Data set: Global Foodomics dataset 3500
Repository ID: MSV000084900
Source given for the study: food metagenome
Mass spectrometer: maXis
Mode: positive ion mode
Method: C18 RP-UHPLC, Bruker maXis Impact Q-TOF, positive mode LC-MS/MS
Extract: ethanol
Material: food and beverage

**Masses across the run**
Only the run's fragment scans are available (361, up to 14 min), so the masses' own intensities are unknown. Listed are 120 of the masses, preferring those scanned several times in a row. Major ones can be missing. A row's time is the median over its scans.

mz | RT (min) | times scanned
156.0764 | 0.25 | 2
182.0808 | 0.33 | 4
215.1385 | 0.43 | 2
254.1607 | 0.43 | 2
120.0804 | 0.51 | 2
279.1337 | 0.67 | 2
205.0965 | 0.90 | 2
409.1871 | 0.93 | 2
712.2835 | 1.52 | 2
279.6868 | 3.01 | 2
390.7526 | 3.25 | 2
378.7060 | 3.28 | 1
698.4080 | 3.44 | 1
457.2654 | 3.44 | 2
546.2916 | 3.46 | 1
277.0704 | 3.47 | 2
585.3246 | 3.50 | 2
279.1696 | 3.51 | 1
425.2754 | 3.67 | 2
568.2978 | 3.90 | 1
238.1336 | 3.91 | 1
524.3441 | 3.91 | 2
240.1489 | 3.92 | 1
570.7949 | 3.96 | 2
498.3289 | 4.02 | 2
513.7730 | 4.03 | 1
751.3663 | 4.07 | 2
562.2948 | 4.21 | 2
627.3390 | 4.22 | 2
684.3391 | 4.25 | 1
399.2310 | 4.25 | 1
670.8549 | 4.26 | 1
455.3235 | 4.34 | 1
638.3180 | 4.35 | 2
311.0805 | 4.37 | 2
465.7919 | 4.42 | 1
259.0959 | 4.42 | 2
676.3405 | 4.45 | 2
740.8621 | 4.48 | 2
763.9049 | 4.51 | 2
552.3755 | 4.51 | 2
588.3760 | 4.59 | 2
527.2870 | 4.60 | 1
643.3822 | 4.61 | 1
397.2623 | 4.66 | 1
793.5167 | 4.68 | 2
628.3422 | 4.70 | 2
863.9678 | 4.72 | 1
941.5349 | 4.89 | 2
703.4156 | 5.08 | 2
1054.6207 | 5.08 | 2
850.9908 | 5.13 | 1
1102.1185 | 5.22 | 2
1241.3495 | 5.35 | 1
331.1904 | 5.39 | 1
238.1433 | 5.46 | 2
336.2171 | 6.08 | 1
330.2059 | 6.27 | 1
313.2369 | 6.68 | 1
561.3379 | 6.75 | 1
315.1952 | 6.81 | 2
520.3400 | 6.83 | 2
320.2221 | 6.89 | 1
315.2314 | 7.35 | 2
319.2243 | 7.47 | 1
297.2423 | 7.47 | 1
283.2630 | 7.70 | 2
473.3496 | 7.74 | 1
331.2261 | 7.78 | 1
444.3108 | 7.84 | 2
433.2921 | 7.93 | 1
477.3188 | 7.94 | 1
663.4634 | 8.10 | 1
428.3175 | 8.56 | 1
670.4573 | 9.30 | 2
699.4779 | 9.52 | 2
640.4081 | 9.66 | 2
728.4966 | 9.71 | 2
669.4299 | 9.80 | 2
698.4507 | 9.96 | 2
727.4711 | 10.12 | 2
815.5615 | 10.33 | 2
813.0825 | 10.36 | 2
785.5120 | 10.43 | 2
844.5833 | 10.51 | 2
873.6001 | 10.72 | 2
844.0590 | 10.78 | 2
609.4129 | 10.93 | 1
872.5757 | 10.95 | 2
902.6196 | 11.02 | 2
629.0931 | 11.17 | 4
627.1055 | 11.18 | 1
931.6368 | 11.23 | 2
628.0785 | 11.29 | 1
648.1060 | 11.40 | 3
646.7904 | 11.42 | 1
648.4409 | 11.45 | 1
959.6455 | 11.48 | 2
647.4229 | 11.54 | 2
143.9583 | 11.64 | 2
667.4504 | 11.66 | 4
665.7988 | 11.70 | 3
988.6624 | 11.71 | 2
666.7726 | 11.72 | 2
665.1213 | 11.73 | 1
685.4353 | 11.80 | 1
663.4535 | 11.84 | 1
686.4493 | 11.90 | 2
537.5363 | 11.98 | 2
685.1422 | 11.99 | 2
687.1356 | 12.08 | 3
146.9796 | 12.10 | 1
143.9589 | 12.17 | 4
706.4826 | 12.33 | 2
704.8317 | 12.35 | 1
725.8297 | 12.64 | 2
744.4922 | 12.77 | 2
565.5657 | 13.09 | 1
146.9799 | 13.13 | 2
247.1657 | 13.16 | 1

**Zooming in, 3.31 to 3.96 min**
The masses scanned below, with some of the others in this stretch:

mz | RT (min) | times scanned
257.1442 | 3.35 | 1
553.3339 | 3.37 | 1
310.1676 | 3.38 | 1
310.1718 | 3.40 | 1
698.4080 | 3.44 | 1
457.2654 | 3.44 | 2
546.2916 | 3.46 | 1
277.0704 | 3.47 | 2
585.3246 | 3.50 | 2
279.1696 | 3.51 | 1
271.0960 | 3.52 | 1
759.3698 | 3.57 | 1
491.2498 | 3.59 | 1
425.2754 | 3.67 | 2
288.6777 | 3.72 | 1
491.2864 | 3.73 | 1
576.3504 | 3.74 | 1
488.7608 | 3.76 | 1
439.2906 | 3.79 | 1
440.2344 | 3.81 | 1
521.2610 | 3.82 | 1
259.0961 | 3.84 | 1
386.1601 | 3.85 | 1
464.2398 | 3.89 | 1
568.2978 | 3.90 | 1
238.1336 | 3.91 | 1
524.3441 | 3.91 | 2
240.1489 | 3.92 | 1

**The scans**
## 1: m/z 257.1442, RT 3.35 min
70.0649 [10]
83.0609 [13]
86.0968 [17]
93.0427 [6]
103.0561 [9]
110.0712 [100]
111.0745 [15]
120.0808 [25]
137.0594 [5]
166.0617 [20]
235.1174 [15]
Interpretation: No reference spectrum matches. No confident formula. Fragments with one fitting formula: 120.0808 C8H10N+, 86.0968 C5H12N+, 83.0609 C4H7N2+, 70.0649 C4H8N+. Commonly read as 120.0808 (phenylalanine immonium), 86.0968 (leucine or isoleucine immonium), though other structures fit.

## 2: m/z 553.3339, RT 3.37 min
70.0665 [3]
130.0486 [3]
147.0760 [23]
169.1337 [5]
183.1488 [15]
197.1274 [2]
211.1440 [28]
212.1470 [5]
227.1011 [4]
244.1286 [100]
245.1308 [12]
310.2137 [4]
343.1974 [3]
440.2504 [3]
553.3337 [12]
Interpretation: [M+H]+ of C26H44N6O7; a weak lead is CC(C)CC(N)C(=O)N1CCCC1C(=O)NC(C(=O)N1CCCC1C(=O)NC(CCC(N)=O)C(=O)O)C(C)C or something close to it.
Peaks:
147.0760 C5H11N2O3+
169.1337 C9H17N2O+
183.1488 C10H19N2O+
211.1440 C11H19N2O2+
227.1011 C10H15N2O4+
244.1286 C10H18N3O4+
553.3337 C26H45N6O7+ precursor

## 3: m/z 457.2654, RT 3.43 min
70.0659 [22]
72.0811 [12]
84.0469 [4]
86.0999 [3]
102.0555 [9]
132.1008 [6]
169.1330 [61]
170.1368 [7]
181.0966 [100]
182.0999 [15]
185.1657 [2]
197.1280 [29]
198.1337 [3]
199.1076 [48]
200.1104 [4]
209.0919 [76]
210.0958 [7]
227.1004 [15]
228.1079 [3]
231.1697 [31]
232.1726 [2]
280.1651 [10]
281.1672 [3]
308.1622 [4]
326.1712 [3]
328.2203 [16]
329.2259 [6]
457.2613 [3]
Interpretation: Ion C21H37N4O7+, likely [M+H]+ of C21H36N4O7; structure open. Class: Polypeptides.
Peaks:
70.0659 C4H8N+
72.0811 C4H10N+
102.0555 C4H8NO2+
132.1008 C6H14NO2+
169.1330 C9H17N2O+
181.0966 C9H13N2O2+
197.1280 C10H17N2O2+
199.1076 C9H15N2O3+
209.0919 C10H13N2O3+
231.1697 C11H23N2O3+
280.1651 C14H22N3O3+
328.2203 C16H30N3O4+
457.2613 C21H37N4O7+ precursor
Ranked candidates for C21H36N4O7 [M+H]+:
CC(C)CC(NC(=O)C(NC(=O)C1CCCN1C(=O)C(N)CCC(=O)O)C(C)C)C(=O)O (in silico) 0.07
CCC(C)C(NC(=O)C(NC(=O)C1CCCN1C(=O)C(N)CCC(=O)O)C(C)C)C(=O)O (in silico) 0.04
not listed 0.89

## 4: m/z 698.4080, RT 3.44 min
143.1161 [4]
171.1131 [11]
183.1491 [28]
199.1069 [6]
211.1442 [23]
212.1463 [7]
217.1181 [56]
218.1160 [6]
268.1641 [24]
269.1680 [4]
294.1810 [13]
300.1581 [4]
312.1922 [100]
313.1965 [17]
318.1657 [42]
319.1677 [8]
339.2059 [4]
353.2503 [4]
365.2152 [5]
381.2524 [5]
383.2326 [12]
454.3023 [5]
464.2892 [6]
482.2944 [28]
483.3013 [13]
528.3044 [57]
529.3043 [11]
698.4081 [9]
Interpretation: Ion C32H56N7O10+, likely [M+H]+ of C32H55N7O10; structure open. Class: Polypeptides.
Peaks:
171.1131 C8H15N2O2+
183.1491 C10H19N2O+
199.1069 C9H15N2O3+
211.1442 C11H19N2O2+
218.1160 C13H16NO2+
268.1641 C13H22N3O3+
294.1810 C15H24N3O3+
300.1581 C18H22NO3+
339.2059 C21H27N2O2+
381.2524 C24H33N2O2+
383.2326 C23H31N2O3+
483.3013 C20H43N4O9+
698.4081 C32H56N7O10+ precursor

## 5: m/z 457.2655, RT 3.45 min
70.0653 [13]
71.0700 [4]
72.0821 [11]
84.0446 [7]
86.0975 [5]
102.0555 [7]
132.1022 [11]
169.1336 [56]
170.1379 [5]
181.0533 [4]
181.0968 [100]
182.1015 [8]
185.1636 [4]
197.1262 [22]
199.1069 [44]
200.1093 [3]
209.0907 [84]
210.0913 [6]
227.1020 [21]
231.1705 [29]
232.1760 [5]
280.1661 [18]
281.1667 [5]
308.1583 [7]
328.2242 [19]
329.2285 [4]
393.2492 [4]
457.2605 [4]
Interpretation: Ion C21H37N4O7+, likely [M+H]+ of C21H36N4O7; structure open. Class: Polypeptides.
Peaks:
70.0653 C4H8N+
84.0446 C4H6NO+
102.0555 C4H8NO2+
132.1022 C6H14NO2+
169.1336 C9H17N2O+
181.0968 C9H13N2O2+
199.1069 C9H15N2O3+
209.0907 C10H13N2O3+
227.1020 C10H15N2O4+
231.1705 C11H23N2O3+
308.1583 C15H22N3O4+
457.2605 C21H37N4O7+ precursor
Ranked candidates for C21H36N4O7 [M+H]+:
CC(C)CC(NC(=O)C(NC(=O)C1CCCN1C(=O)C(N)CCC(=O)O)C(C)C)C(=O)O (in silico) 0.07
CCC(C)C(NC(=O)C(NC(=O)C1CCCN1C(=O)C(N)CCC(=O)O)C(C)C)C(=O)O (in silico) 0.04
not listed 0.89

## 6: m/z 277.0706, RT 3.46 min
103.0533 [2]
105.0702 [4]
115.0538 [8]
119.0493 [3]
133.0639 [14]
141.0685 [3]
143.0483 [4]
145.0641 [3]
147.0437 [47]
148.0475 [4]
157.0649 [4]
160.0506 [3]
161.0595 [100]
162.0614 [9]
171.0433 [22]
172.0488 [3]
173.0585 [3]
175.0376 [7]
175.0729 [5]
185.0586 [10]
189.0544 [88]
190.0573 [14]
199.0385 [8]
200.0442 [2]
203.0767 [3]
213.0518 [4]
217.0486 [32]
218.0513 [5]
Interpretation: Ion C14H13O6+, likely [M+H]+ of C14H12O6; structure open.
Peaks:
105.0702 C8H9+
115.0538 C9H7+
133.0639 C9H9O+
147.0437 C9H7O2+
161.0595 C10H9O2+
171.0433 C11H7O2+
175.0376 C10H7O3+
185.0586 C12H9O2+
189.0544 C11H9O3+
199.0385 C12H7O3+
217.0486 C12H9O4+

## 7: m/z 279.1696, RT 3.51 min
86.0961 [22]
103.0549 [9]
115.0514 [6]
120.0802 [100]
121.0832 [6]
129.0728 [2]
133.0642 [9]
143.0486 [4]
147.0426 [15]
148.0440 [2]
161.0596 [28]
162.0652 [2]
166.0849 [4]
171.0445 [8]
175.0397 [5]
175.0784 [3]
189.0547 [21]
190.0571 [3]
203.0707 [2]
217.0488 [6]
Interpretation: Ion C15H23N2O3+, likely [M+H]+ of C15H22N2O3; structure open. Class: Carboxylic acids and derivatives.
Peaks:
86.0961 C5H12N+
120.0802 C8H10N+
133.0642 C9H9O+
143.0486 C10H7O+
161.0596 C10H9O2+
Ranked candidates for C15H22N2O3 [M+H]+:
H-Leu-Phe-OH, CC(C)CC(N)C(=O)NC(Cc1ccccc1)C(=O)O 0.04
H-Phe-Leu-OH, CC(C)CC(NC(=O)C(N)Cc1ccccc1)C(=O)O 0.03
Phenylalanylisoleucine, CCC(C)C(NC(=O)C(N)Cc1ccccc1)C(=O)O 0.03
not listed 0.90

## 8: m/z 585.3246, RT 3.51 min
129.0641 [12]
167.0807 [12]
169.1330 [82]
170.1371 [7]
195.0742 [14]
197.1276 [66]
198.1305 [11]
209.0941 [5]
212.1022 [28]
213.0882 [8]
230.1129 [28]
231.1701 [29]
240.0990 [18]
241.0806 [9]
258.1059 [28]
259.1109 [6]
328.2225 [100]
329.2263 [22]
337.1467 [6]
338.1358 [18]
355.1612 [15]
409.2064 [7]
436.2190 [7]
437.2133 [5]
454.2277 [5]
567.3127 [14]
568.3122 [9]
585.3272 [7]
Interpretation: [M+H]+ of C26H44N6O9; a weak lead is CC(C)CC(NC(=O)C(NC(=O)C1CCCN1C(=O)C(CCC(=O)O)NC(=O)C(N)CCC(N)=O)C(C)C)C(=O)O or something close to it. Class: Carboxylic acids and derivatives.
Peaks:
167.0807 C8H11N2O2+
169.1330 C9H17N2O+
197.1276 C10H17N2O2+
212.1022 C9H14N3O3+
213.0882 C10H9N6+
230.1129 C9H16N3O4+
231.1701 C11H23N2O3+
241.0806 C10H13N2O5+
328.2225 C16H30N3O4+
338.1358 C17H22O7+•
355.1612 C15H23N4O6+
409.2064 C19H29N4O6+
436.2190 C20H30N5O6+
454.2277 C20H32N5O7+
567.3127 C26H43N6O8+
585.3272 C26H45N6O9+ precursor
Ranked candidates for C26H44N6O9 [M+H]+:
CC(C)CC(NC(=O)C(NC(=O)C1CCCN1C(=O)C(CCC(=O)O)NC(=O)C(N)CCC(N)=O)C(C)C)C(=O)O 0.34
not listed 0.66

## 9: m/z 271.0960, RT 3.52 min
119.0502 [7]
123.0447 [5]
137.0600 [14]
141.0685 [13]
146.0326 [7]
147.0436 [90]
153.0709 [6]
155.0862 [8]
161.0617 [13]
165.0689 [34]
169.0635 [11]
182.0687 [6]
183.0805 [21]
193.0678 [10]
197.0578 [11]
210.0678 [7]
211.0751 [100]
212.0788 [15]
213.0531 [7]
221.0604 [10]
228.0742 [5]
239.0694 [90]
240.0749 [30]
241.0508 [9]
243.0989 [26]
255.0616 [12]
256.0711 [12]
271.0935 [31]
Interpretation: Ion formula C16H15O4+; adduct and structure open.
Peaks:
123.0447 C7H7O2+
137.0600 C8H9O2+
141.0685 C11H9+
147.0436 C9H7O2+
165.0689 C13H9+
169.0635 C12H9O+
183.0805 C13H11O+
211.0751 C14H11O2+
213.0531 C13H9O3+
239.0694 C15H11O3+
256.0711 C15H12O4+•
271.0935 C16H15O4+ precursor

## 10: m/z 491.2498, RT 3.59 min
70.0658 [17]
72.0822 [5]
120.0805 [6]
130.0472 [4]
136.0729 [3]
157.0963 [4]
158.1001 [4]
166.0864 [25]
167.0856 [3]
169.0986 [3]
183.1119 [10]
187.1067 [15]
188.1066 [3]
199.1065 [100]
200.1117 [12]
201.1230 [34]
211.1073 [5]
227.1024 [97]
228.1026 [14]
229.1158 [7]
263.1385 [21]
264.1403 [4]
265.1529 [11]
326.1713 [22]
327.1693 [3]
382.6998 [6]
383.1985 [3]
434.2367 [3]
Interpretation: Ion C24H35N4O7+, likely [M+H]+ of C24H34N4O7; structure open.
Peaks:
70.0658 C4H8N+
120.0805 C8H10N+
166.0864 C9H12NO2+
183.1119 C9H15N2O2+
187.1067 C8H15N2O3+
199.1065 C9H15N2O3+
201.1230 C9H17N2O3+
211.1073 C10H15N2O3+
227.1024 C10H15N2O4+
263.1385 C14H19N2O3+
265.1529 C14H21N2O3+
326.1713 C15H24N3O5+
Ranked candidates for C24H34N4O7 [M+H]+:
CC(C)C(NC(=O)C(CCC(=O)O)NC(=O)C1CCCN1)C(=O)NC(Cc1ccccc1)C(=O)O (in silico) 0.13
not listed 0.87

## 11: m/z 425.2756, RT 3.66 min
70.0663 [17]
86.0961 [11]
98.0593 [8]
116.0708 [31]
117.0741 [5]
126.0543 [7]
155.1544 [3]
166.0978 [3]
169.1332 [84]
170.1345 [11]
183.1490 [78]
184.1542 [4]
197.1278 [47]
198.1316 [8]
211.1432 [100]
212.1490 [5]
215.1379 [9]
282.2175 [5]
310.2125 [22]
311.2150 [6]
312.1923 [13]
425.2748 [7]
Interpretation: Ion C21H37N4O5+, likely [M+H]+ of C21H36N4O5; structure open.
Peaks:
86.0961 C5H12N+
98.0593 C5H8NO+
116.0708 C5H10NO2+
126.0543 C6H8NO2+
169.1332 C9H17N2O+
183.1490 C10H19N2O+
197.1278 C10H17N2O2+
211.1432 C11H19N2O2+
215.1379 C10H19N2O3+
282.2175 C15H28N3O2+
310.2125 C16H28N3O3+
425.2748 C21H37N4O5+ precursor
Ranked candidates for C21H36N4O5 [M+H]+:
CC(C)CC(N)C(=O)N1CCCC1C(=O)NC(C(=O)N1CCCC1C(=O)O)C(C)C (in silico) 0.14
CCC(C)C(N)C(=O)N1CCCC1C(=O)NC(C(=O)N1CCCC1C(=O)O)C(C)C (in silico) 0.04
not listed 0.82

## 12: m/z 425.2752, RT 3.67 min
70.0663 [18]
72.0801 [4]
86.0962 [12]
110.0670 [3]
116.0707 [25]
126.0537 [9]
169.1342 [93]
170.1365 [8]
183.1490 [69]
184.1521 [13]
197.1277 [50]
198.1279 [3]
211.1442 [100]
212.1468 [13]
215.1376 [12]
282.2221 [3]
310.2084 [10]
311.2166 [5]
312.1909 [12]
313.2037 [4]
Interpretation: Ion C21H37N4O5+, likely [M+H]+ of C21H36N4O5; structure open.
Peaks:
86.0962 C5H12N+
116.0707 C5H10NO2+
126.0537 C6H8NO2+
183.1490 C10H19N2O+
197.1277 C10H17N2O2+
211.1442 C11H19N2O2+
215.1376 C10H19N2O3+
312.1909 C15H26N3O4+
Ranked candidates for C21H36N4O5 [M+H]+:
CC(C)CC(N)C(=O)N1CCCC1C(=O)NC(C(=O)N1CCCC1C(=O)O)C(C)C (in silico) 0.14
CCC(C)C(N)C(=O)N1CCCC1C(=O)NC(C(=O)N1CCCC1C(=O)O)C(C)C (in silico) 0.04
not listed 0.82

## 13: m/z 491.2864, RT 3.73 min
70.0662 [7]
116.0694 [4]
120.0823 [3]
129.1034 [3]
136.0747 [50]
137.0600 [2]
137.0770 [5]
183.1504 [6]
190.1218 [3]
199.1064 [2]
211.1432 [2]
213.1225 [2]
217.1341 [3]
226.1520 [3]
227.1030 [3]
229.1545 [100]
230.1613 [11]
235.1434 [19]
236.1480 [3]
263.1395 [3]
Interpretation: Ion formula C25H39N4O6+; adduct and structure open. Class: Carboxylic acids and derivatives.
Peaks:
136.0747 C8H10NO+
229.1545 C11H21N2O3+
235.1434 C13H19N2O2+

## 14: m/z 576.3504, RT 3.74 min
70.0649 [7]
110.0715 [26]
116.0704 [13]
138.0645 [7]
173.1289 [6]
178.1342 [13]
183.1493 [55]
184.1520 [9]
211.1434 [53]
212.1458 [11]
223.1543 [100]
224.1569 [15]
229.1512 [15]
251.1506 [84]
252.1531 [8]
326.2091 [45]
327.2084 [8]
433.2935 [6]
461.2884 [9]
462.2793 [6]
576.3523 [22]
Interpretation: Ion C28H46N7O6+, likely [M+H]+ of C28H45N7O6; structure open. Class: Polypeptides.
Peaks:
70.0649 C4H8N+
110.0715 C5H8N3+
116.0704 C5H10NO2+
173.1289 C8H17N2O2+
178.1342 C10H16N3+
183.1493 C10H19N2O+
211.1434 C11H19N2O2+
462.2793 C22H36N7O4+
576.3523 C28H46N7O6+ precursor

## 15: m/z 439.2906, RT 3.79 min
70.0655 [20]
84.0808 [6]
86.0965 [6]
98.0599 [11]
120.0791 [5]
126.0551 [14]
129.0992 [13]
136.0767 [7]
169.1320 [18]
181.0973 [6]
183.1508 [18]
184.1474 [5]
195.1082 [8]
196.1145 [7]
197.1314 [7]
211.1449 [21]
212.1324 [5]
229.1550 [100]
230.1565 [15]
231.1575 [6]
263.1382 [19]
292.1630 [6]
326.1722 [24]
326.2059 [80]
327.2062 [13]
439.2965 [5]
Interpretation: Ion C22H39N4O5+, likely [M+H]+ of C22H38N4O5; structure open. Class: Polypeptides.
Peaks:
70.0655 C4H8N+
84.0808 C5H10N+
86.0965 C5H12N+
98.0599 C5H8NO+
126.0551 C6H8NO2+
181.0973 C9H13N2O2+
195.1082 C5H15N4O4+
197.1314 C15H17+
229.1550 C11H21N2O3+
263.1382 C14H19N2O3+
326.2059 C16H28N3O4+
327.2062 C20H27N2O2+
Ranked candidates for C22H38N4O5 [M+H]+:
CC(C)CC(N)C(=O)N1CCCC1C(=O)N1CCCC1C(=O)NC(CC(C)C)C(=O)O 0.13
CCC(C)C(N)C(=O)N1CCCC1C(=O)N1CCCC1C(=O)NC(CC(C)C)C(=O)O (in silico) 0.06
CCC(C)C(N)C(=O)N1CCCC1C(=O)N1CCCC1C(=O)NC(C(=O)O)C(C)CC (in silico) 0.05
CCC(C)C(NC(=O)C1CCCN1C(=O)C1CCCN1C(=O)C(N)CC(C)C)C(=O)O (in silico) 0.04
not listed 0.72

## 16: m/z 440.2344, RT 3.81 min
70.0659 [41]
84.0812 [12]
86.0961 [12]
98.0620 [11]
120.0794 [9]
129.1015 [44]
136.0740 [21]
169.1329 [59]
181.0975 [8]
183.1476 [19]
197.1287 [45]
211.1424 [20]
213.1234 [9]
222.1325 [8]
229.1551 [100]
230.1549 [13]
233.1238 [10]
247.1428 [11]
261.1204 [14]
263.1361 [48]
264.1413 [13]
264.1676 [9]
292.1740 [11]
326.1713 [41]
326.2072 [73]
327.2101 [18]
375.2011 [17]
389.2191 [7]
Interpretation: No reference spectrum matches. No confident formula. Fragments with one fitting formula: 86.0961 C5H12N+, 84.0812 C5H10N+.

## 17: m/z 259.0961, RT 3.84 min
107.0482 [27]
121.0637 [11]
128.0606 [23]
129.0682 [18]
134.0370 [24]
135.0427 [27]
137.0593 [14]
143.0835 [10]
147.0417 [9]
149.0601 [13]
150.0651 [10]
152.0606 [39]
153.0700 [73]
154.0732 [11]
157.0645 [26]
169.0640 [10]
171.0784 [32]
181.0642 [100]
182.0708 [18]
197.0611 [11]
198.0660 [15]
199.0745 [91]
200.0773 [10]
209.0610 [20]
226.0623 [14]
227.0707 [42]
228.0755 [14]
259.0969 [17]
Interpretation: Putatively Isorhapontigenin (C15H14O4, [M+H]+): COc1cc(C=Cc2cc(O)cc(O)c2)ccc1O. Class: Phenylpropanoids and polyketides > Stilbenes.
Peaks:
107.0482 C7H7O+
121.0637 C8H9O+
135.0427 C8H7O2+ from *C=Cc1cc(O)cc(O)c1
137.0593 C8H9O2+ from *C=Cc1cc(O)cc(O)c1
149.0601 C9H9O2+ from *C=Cc1ccc(O)c(OC)c1
152.0606 C12H8+•
153.0700 C12H9+
157.0645 C11H9O+
169.0640 C12H9O+
181.0642 C13H9O+
198.0660 C13H10O2+•
199.0745 C13H11O2+
226.0623 C14H10O3+•
227.0707 C14H11O3+
259.0969 C15H15O4+ precursor

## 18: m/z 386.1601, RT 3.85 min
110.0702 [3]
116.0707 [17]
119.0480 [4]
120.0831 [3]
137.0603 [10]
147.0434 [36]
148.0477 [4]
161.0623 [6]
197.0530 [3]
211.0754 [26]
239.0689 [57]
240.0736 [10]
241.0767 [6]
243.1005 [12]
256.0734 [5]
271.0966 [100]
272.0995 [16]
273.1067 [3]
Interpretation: Ion C21H24NO6+, likely [M+H]+ of C21H23NO6; structure open.
Peaks:
116.0707 C5H10NO2+
137.0603 C8H9O2+
147.0434 C9H7O2+
211.0754 C14H11O2+
239.0689 C15H11O3+
243.1005 C15H15O3+
271.0966 C16H15O4+
Ranked candidates for C21H23NO6 [M+H]+:
COc1ccc(C(c2ccc3c(c2)OCO3)N2CCCC2C(=O)O)cc1OC 0.09
COc1cccc(C(c2ccc3c(c2)OCO3)N2CCCC2C(=O)O)c1OC 0.04
not listed 0.87

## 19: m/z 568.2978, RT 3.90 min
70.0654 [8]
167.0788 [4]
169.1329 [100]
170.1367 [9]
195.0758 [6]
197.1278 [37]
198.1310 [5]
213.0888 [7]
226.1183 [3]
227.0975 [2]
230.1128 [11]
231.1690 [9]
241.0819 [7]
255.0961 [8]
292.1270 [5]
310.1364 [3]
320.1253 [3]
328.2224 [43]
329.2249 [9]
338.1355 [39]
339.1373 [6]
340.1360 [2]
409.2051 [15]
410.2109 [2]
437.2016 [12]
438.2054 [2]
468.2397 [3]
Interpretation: Ion C26H42N5O9+, likely [M+H]+ of C26H41N5O9; structure open. Class: Polypeptides.
Peaks:
70.0654 C4H8N+
169.1329 C9H17N2O+
195.0758 C9H11N2O3+
197.1278 C10H17N2O2+
230.1128 C9H16N3O4+
231.1690 C11H23N2O3+
241.0819 C10H13N2O5+
255.0961 C11H15N2O5+
292.1270 C14H18N3O4+
328.2224 C16H30N3O4+
409.2051 C19H29N4O6+
437.2016 C20H29N4O7+
Ranked candidates for C26H41N5O9 [M+H]+:
CC(C)CC(NC(=O)C(NC(=O)C1CCCN1C(=O)C(CCC(=O)O)NC(=O)C1CCC(=O)N1)C(C)C)C(=O)O (in silico) 0.08
CCC(C)C(NC(=O)C(NC(=O)C1CCCN1C(=O)C(CCC(=O)O)NC(=O)C1CCC(=O)N1)C(C)C)C(=O)O (in silico) 0.03
not listed 0.89

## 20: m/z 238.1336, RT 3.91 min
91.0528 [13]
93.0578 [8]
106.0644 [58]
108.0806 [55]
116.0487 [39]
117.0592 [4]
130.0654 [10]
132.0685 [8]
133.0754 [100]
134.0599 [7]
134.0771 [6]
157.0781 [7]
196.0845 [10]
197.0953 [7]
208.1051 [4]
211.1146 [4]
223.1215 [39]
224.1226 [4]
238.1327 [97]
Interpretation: Ion C15H16N3+, likely [M+H]+ of C15H15N3; structure open.
Peaks:
106.0644 C7H8N+
108.0806 C7H10N+
116.0487 C8H6N+
130.0654 C9H8N+
133.0754 C8H9N2+
238.1327 C15H16N3+ precursor

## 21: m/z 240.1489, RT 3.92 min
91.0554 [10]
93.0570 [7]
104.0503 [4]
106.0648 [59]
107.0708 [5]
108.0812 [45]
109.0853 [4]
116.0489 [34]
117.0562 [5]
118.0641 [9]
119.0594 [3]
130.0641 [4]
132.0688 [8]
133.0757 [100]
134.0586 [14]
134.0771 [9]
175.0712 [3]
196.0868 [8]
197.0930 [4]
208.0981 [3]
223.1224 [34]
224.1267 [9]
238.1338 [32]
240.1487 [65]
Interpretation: [M+H]+, C15H17N3, Cc1ccccc1N=C(N)Nc1ccccc1C, Ditolylguanidine [level 2]. Class: Benzenoids > Benzene and substituted derivatives.
Peaks:
106.0648 C7H8N+ from *Nc1ccccc1C
108.0812 C7H10N+ from *Nc1ccccc1C
116.0489 C8H6N+
118.0641 C8H8N+
133.0757 C8H9N2+ from *C(N)=Nc1ccccc1C
223.1224 C15H15N2+
240.1487 C15H18N3+ precursor

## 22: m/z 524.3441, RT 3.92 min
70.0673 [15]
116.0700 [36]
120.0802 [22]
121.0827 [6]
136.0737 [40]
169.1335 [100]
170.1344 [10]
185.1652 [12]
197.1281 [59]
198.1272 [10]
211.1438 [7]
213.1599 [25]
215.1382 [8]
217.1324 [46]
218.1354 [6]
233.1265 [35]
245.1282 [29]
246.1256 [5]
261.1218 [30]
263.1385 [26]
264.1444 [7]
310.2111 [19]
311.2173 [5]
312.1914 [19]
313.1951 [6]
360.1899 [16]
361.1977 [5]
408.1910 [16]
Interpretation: [M+H]+ of C26H45N5O6; a weak lead is CC(C)CC(NC(=O)C(N)C(C)C)C(=O)N1CCCC1C(=O)NC(C(=O)N1CCCC1C(=O)O)C(C)C or something close to it. Class: Polypeptides.
Peaks:
116.0700 C5H10NO2+
120.0802 C8H10N+
136.0737 C6H8N4+•
169.1335 C9H17N2O+
185.1652 C10H21N2O+
197.1281 C10H17N2O2+
198.1272 C14H16N+
211.1438 C11H19N2O2+
213.1599 C11H21N2O2+
215.1382 C10H19N2O3+
217.1324 C13H17N2O+
245.1282 C14H17N2O2+
246.1256 C18H16N+
261.1218 C14H17N2O3+
263.1385 C14H19N2O3+
310.2111 C16H28N3O3+
312.1914 C15H26N3O4+
Ranked candidates for C26H45N5O6 [M+H]+:
CC(C)CC(NC(=O)C(N)C(C)C)C(=O)N1CCCC1C(=O)NC(C(=O)N1CCCC1C(=O)O)C(C)C 0.15
not listed 0.85

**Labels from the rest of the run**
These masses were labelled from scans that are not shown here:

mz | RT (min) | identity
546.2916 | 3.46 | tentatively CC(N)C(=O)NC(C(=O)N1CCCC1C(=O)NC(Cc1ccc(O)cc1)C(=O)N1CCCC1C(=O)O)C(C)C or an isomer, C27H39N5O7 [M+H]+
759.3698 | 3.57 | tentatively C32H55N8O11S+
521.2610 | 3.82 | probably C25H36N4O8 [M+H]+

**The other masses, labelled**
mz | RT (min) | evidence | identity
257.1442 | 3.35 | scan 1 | unassigned
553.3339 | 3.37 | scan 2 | tentatively CC(C)CC(N)C(=O)N1CCCC1C(=O)NC(C(=O)N1CCCC1C(=O)NC(CCC(N)=O)C(=O)O)C(C)C or an isomer, C26H44N6O7 [M+H]+
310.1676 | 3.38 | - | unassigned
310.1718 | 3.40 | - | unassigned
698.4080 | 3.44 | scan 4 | probably C32H55N7O10 [M+H]+
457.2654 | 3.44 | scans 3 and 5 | probably C21H36N4O7 [M+H]+
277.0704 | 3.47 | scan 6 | probably C14H12O6 [M+H]+
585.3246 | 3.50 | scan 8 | tentatively CC(C)CC(NC(=O)C(NC(=O)C1CCCN1C(=O)C(CCC(=O)O)NC(=O)C(N)CCC(N)=O)C(C)C)C(=O)O or an isomer, C26H44N6O9 [M+H]+
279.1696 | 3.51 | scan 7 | probably C15H22N2O3 [M+H]+
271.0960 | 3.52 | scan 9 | C16H15O4+
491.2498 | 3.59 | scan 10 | probably C24H34N4O7 [M+H]+
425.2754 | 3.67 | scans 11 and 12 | probably C21H36N4O5 [M+H]+
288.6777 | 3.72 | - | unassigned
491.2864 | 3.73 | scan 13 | C25H39N4O6+
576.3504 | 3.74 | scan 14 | probably C28H45N7O6 [M+H]+
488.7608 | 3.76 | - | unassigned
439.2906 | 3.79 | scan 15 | probably C22H38N4O5 [M+H]+
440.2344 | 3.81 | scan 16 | unassigned
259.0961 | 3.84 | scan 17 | putatively Isorhapontigenin, C15H14O4 [M+H]+
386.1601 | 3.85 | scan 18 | probably C21H23NO6 [M+H]+
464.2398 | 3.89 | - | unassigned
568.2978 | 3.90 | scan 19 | probably C26H41N5O9 [M+H]+
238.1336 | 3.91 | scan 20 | probably C15H15N3 [M+H]+
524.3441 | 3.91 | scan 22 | tentatively CC(C)CC(NC(=O)C(N)C(C)C)C(=O)N1CCCC1C(=O)NC(C(=O)N1CCCC1C(=O)O)C(C)C or an isomer, C26H45N5O6 [M+H]+
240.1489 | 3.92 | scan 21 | putatively Ditolylguanidine, C15H17N3 [M+H]+, usually a lab contaminant